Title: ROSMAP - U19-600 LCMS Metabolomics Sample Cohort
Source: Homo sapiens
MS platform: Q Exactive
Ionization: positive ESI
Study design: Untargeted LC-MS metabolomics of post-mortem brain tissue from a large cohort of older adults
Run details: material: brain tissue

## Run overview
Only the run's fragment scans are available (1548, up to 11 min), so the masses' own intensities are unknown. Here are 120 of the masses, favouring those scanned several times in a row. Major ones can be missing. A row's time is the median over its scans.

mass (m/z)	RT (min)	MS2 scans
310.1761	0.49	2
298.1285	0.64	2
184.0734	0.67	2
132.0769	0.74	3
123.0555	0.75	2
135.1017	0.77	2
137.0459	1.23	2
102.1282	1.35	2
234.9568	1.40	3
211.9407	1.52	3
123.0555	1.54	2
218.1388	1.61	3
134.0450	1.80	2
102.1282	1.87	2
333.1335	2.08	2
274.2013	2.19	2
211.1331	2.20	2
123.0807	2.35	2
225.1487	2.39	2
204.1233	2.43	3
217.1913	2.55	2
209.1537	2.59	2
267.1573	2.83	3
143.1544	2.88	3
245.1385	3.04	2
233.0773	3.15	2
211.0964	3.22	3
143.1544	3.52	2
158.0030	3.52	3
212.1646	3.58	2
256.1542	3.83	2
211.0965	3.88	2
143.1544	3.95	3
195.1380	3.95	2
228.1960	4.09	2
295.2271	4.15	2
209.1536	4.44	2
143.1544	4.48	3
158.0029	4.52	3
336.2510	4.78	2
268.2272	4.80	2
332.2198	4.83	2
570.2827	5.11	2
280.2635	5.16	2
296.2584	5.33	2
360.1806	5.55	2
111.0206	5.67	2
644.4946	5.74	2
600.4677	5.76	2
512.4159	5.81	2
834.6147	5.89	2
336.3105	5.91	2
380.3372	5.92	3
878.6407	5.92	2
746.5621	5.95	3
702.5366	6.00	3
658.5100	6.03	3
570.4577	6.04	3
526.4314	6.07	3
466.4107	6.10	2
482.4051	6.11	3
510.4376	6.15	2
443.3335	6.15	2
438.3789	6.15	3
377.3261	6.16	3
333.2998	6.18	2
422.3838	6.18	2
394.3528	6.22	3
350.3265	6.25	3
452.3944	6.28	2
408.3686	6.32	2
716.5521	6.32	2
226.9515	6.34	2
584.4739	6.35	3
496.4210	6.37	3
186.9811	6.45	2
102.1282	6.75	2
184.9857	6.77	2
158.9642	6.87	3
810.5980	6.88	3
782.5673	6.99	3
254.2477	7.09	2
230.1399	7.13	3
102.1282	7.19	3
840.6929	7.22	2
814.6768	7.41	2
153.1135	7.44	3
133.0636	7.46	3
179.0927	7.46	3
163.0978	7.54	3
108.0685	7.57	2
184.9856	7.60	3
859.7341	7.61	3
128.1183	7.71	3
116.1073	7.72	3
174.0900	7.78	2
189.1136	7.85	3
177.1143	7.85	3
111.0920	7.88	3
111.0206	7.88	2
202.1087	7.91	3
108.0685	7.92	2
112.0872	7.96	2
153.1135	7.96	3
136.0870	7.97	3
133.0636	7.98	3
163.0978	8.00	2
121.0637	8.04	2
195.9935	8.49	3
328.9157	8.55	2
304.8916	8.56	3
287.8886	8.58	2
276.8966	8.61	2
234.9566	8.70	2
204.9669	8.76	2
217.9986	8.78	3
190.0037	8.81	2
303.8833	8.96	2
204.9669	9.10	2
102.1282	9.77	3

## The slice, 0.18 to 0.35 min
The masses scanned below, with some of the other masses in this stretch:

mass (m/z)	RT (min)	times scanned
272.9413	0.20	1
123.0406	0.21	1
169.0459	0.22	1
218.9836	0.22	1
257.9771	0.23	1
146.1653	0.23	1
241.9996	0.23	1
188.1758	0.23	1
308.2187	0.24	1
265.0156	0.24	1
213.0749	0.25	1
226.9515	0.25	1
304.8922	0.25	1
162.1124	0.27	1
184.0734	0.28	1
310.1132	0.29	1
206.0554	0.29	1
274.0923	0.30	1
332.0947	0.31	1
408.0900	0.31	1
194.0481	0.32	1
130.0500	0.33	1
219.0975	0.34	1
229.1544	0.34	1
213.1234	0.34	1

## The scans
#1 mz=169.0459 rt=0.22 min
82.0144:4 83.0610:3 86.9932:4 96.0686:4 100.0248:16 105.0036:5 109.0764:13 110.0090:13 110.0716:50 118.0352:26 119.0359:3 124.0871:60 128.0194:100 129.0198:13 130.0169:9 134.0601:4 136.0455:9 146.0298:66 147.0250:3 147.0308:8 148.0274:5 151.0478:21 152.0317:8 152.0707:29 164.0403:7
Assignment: Likely magnesium adduct ion: MgC5H9N2O3+. This scan alone may not settle the call. Estimated probability 0.91.

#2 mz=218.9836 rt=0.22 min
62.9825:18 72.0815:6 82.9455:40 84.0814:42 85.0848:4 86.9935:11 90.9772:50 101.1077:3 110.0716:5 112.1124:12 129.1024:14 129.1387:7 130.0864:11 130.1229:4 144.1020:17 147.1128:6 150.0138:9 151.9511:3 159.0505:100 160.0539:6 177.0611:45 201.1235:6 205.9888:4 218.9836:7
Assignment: Not annotated.

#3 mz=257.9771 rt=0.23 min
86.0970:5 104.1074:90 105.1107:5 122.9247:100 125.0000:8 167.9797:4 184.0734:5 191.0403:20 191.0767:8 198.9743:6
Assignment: Likely inorganic or metal-containing ion. This scan alone may not settle the call. Estimated probability 0.78.

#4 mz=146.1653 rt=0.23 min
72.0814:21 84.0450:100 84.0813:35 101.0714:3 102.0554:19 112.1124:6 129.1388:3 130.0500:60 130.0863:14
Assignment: Ion formula C7H20N3+; adduct and structure open. Some main peaks are unassigned, so the spectrum may be mixed.

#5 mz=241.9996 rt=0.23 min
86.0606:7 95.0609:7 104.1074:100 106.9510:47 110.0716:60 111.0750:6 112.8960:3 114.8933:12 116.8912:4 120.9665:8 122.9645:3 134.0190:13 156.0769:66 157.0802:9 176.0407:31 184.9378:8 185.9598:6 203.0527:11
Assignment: Likely inorganic or metal-containing ion. This scan alone may not settle the call. Estimated probability 0.78.

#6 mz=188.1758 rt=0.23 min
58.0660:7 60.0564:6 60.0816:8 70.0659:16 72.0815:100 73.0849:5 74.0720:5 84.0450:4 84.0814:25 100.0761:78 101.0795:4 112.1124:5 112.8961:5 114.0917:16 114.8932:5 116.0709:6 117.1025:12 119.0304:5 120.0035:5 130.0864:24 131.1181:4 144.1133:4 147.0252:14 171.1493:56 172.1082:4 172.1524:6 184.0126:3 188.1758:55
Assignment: [M+H]+ of C9H21N3O, probably N1-Acetylspermidine, CC(=O)NCCCNCCCCN. Estimated probability 0.78. Likely class: Carboximidic acids and derivatives.
Assigned peaks: 58.0660: C3H8N+ (loss of C6H14N2O); 60.0816: C3H10N+ (loss of C6H12N2O); 70.0659: C4H8N+ (loss of C5H14N2O); 72.0815: C4H10N+ from *CCCCN; 84.0450: C4H6NO+; 84.0814: C5H10N+ (loss of C4H12N2O); 100.0761: C5H10NO+ from *CCCNC(C)=O; 112.1124: C7H14N+ (loss of C2H8N2O); 114.0917: C6H12NO+ (loss of C3H10N2); 117.1025: C5H13N2O+ from *NCCCNC(C)=O; 131.1181: C6H15N2O+ from *CNCCCNC(C)=O; 144.1133: C6H14N3O+ (loss of C3H8); 171.1493: C9H19N2O+ (loss of NH3); 188.1758: C9H22N3O+ (precursor)
Ranked candidates for C9H21N3O [M+H]+: N1-Acetylspermidine, CC(=O)NCCCNCCCCN, p=0.78; N8-Acetylspermidine, CC(=O)NCCCCNCCCN, p=0.03; something else, p=0.19

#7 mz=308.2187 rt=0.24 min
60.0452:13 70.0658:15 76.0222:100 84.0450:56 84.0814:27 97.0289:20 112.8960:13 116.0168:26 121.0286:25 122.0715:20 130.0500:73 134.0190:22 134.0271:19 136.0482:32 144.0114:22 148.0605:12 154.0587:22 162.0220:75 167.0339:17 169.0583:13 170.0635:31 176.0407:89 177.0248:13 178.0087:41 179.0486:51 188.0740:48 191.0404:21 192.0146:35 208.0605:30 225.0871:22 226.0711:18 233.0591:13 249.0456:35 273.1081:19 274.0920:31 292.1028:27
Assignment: Tentative composition C13H30N3O5+. The call may need more than this one scan. Some main peaks are unassigned, so the spectrum may be mixed.

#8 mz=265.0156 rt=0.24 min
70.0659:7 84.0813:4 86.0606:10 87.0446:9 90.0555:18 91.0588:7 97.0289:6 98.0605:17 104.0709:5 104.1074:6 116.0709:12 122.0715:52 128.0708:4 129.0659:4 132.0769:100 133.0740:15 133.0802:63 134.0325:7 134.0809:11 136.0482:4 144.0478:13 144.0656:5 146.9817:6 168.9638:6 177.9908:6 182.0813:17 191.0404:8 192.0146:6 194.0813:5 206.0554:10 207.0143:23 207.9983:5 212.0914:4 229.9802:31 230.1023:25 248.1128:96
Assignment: Mass differences fit H2O + NH3 to 229.9802. Small ions: 97.0289 C5H5O2+.

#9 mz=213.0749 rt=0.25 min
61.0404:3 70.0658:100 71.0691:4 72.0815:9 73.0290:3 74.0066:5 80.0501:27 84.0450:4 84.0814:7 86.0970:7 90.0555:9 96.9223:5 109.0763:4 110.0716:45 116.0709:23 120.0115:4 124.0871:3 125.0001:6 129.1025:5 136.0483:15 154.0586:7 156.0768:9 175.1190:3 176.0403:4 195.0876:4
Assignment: [M+K]+ of C6H14N4O2; best candidate, uncertain: Arginine, NC(N)=NCCCC(N)C(=O)O. Estimated probability 0.54. Likely class: Carboxylic acids and derivatives.
Assigned peaks: 70.0658: C4H8N+ (loss of C2H6KN3O2); 72.0815: C4H10N+ (loss of C2H4KN3O2); 80.0501: C5H6N+; 84.0450: C4H6NO+ (loss of C2H8KN3O); 84.0814: C5H10N+ (loss of CH4KN3O2); 86.0970: C5H12N+ (loss of CH2KN3O2); 90.0555: C3H8NO2+ (loss of C3H6KN3); 110.0716: C5H8N3+; 116.0709: C5H10NO2+ (loss of CH4KN3); 125.0001: C4H6KO2+ (loss of C2H8N4); 129.1025: C6H13N2O+ (loss of HKN2O); 156.0768: C6H10N3O2+
Ranked candidates for C6H14N4O2 [M+K]+: Arginine, NC(N)=NCCCC(N)C(=O)O, p=0.54; something else, p=0.46

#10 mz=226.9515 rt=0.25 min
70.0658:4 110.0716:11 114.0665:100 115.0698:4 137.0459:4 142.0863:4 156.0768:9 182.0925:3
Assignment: Likely salt cluster ion. This scan alone may not settle the call. Estimated probability 0.74.

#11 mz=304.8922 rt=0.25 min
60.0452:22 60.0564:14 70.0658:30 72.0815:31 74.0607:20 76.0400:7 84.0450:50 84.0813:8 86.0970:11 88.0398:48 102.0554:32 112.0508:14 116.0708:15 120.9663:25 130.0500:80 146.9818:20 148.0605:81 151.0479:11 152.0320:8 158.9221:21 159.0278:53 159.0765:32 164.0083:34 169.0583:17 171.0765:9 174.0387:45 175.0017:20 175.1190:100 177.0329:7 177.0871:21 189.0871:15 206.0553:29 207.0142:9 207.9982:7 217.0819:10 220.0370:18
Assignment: Likely inorganic or metal-containing ion. This scan alone may not settle the call. Estimated probability 0.78.

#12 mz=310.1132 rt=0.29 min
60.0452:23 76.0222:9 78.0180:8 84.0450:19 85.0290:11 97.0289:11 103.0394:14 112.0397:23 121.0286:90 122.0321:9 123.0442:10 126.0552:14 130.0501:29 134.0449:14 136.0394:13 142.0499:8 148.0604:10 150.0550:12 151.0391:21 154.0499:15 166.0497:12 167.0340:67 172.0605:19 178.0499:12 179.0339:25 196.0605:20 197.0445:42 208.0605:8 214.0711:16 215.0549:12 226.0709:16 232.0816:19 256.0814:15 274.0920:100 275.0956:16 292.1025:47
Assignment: Neutral formula C11H19NO9 ([M+H]+); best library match N-acetylneuraminate, SMILES CC(=O)NC1C(O)CC(O)(C(=O)O)OC1C(O)C(O)CO. Could also be Aceneuramic acid (CC(=O)NC(C(O)CC(=O)C(=O)O)C(O)C(O)C(O)CO).
Assigned peaks: 60.0452: C2H6NO+; 84.0450: C4H6NO+; 85.0290: C4H5O2+; 103.0394: C4H7O3+; 112.0397: C5H6NO2+ (loss of C6H14O7); 121.0286: C7H5O2+; 123.0442: C7H7O2+; 126.0552: C6H8NO2+ (loss of C5H12O7); 130.0501: C5H8NO3+ (loss of C6H12O6); 136.0394: C7H6NO2+; 150.0550: C8H8NO2+; 151.0391: C8H7O3+; 154.0499: C7H8NO3+; 166.0497: C8H8NO3+; 167.0340: C8H7O4+; 172.0605: C7H10NO4+ (loss of C4H10O5); 178.0499: C9H8NO3+; 179.0339: C9H7O4+; 196.0605: C9H10NO4+; 197.0445: C9H9O5+; 208.0605: C10H10NO4+; 214.0711: C9H12NO5+; 215.0549: C9H11O6+; 226.0709: C10H12NO5+; 232.0816: C9H14NO6+ (loss of C2H6O3); 256.0814: C11H14NO6+ (loss of 3 H2O); 274.0920: C11H16NO7+ (loss of 2 H2O); 292.1025: C11H18NO8+ (loss of H2O)

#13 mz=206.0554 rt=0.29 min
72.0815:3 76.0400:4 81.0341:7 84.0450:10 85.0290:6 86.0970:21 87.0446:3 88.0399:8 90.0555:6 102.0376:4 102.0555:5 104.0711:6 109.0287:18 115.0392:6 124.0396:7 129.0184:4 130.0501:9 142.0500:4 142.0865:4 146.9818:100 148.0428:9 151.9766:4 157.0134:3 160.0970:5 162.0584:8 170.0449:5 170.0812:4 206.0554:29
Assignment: [M+Na]+ of C5H14NO4P; best candidate, uncertain: Phosphocholine, C[N+](C)(C)CCOP(=O)([O-])O. Estimated probability 0.58.
Assigned peaks: 81.0341: C5H5O+; 84.0450: C4H6NO+; 86.0970: C5H12N+ (loss of H2NaO4P); 146.9818: C2H5NaO4P+ (loss of C3H9N); 206.0554: C5H14NNaO4P+ (precursor)
Ranked candidates for C5H14NO4P [M+Na]+: Phosphocholine, C[N+](C)(C)CCOP(=O)([O-])O, p=0.58; something else, p=0.42

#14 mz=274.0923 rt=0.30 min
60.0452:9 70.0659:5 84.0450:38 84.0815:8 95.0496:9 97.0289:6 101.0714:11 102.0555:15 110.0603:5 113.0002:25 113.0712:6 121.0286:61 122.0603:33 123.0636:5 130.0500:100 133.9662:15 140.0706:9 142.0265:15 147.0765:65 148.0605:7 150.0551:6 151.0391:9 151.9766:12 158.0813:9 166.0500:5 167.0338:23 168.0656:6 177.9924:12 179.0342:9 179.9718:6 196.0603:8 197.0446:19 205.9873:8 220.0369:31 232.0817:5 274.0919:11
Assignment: Comes out with scan 12, and the two masses fit one molecule, C11H19NO9, as [M+H]+ there and [M+H-2H2O]+ here. So this ion is probably C11H16NO7+.
Assigned peaks: 60.0452: C2H6NO+; 70.0659: C4H8N+; 84.0450: C4H6NO+ (loss of C7H10O6); 84.0815: C5H10N+ (loss of C6H6O7); 95.0496: C6H7O+ (loss of C5H9NO6); 97.0289: C5H5O2+ (loss of C6H11NO5); 102.0555: C4H8NO2+ (loss of C7H8O5); 110.0603: C6H8NO+ (loss of C5H8O6); 121.0286: C7H5O2+ (loss of C4H11NO5); 122.0603: C7H8NO+ (loss of C4H8O6); 130.0500: C5H8NO3+ (loss of C6H8O4); 140.0706: C7H10NO2+ (loss of C4H6O5); 142.0265: C6H6O4+•; 148.0605: C5H10NO4+ (loss of C6H6O3); 150.0551: C8H8NO2+ (loss of C3H8O5); 151.0391: C8H7O3+ (loss of C3H9NO4); 158.0813: C7H12NO3+ (loss of C4H4O4); 166.0500: C8H8NO3+ (loss of C3H8O4); 167.0338: C8H7O4+ (loss of C3H9NO3); 168.0656: C8H10NO3+ (loss of C3H6O4); 179.0342: C9H7O4+; 196.0603: C9H10NO4+ (loss of C2H6O3); 197.0446: C9H9O5+ (loss of C2H7NO2); 220.0369: C11H8O5+•; 232.0817: C9H14NO6+ (loss of C2H2O); 274.0919: C11H16NO7+ (precursor)

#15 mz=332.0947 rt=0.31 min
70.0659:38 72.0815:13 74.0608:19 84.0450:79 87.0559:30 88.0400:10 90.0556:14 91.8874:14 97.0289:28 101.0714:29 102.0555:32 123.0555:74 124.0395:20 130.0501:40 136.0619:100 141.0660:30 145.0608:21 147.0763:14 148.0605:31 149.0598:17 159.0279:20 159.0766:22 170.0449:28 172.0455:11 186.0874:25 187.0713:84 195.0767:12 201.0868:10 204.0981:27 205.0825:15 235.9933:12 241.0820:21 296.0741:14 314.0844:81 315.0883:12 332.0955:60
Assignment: Elutes with scan 12, and the two masses fit one molecule, C11H19NO9, as [M+H]+ there and [M+Na]+ here. So this ion is probably C11H19NNaO9+.

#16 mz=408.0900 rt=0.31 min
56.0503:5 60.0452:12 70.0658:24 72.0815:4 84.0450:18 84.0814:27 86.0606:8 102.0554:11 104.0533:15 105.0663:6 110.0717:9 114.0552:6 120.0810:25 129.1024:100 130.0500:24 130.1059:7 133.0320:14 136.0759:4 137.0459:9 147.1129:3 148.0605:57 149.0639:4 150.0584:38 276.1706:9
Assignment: Small ions: 137.0459 C5H5N4O+, 130.0500 C5H8NO3+, 129.1024 C6H13N2O+, 120.0810 C8H10N+, 114.0552 C5H8NO2+, 110.0717 C5H8N3+, 105.0663 C3H9N2O2+, 102.0554 C4H8NO2+, 86.0606 C4H8NO+, 84.0814 C5H10N+, 84.0450 C4H6NO+. Commonly read as 120.0810 (phenylalanine immonium), 84.0814 (lysine or pipecolate immonium), 84.0450 (glutamate or glutamine fragment), though other structures fit.

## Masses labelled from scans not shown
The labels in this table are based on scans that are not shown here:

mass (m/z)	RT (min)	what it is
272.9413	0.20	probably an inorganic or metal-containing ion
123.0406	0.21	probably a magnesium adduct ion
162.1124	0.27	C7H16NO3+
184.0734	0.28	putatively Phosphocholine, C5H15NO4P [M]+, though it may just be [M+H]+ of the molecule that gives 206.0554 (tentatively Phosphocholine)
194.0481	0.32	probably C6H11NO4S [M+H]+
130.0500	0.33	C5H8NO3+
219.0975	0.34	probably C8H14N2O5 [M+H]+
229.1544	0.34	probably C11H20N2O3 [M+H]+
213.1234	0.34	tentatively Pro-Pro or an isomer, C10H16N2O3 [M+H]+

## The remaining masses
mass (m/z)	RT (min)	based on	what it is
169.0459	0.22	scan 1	probably a magnesium adduct ion
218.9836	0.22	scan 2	no label
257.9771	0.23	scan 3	probably an inorganic or metal-containing ion
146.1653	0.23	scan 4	probably C7H20N3+ (the spectrum may be mixed)
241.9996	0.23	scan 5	probably an inorganic or metal-containing ion
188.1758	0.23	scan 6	likely N1-Acetylspermidine, C9H21N3O [M+H]+
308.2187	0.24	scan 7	tentatively C13H30N3O5+ (the spectrum may be mixed)
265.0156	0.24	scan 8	no label
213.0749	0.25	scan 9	tentatively Arginine, C6H14N4O2 [M+K]+
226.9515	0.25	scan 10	probably a salt cluster ion
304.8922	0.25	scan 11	probably an inorganic or metal-containing ion
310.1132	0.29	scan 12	putatively N-acetylneuraminate or an isomer, C11H19NO9 [M+H]+
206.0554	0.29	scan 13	tentatively Phosphocholine, C5H14NO4P [M+Na]+
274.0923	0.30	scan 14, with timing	probably [M+H-2H2O]+ of the molecule that gives 310.1132 (putatively N-acetylneuraminate or an isomer)
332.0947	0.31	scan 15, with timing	probably [M+Na]+ of the molecule that gives 310.1132 (putatively N-acetylneuraminate or an isomer)
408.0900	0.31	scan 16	no label

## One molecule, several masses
- At 0.29 min, 3 masses probably come from one molecule, putatively N-acetylneuraminate or an isomer (C11H19NO9): 310.1132 [M+H]+, 332.0947 [M+Na]+ and 274.0923 [M+H-2H2O]+.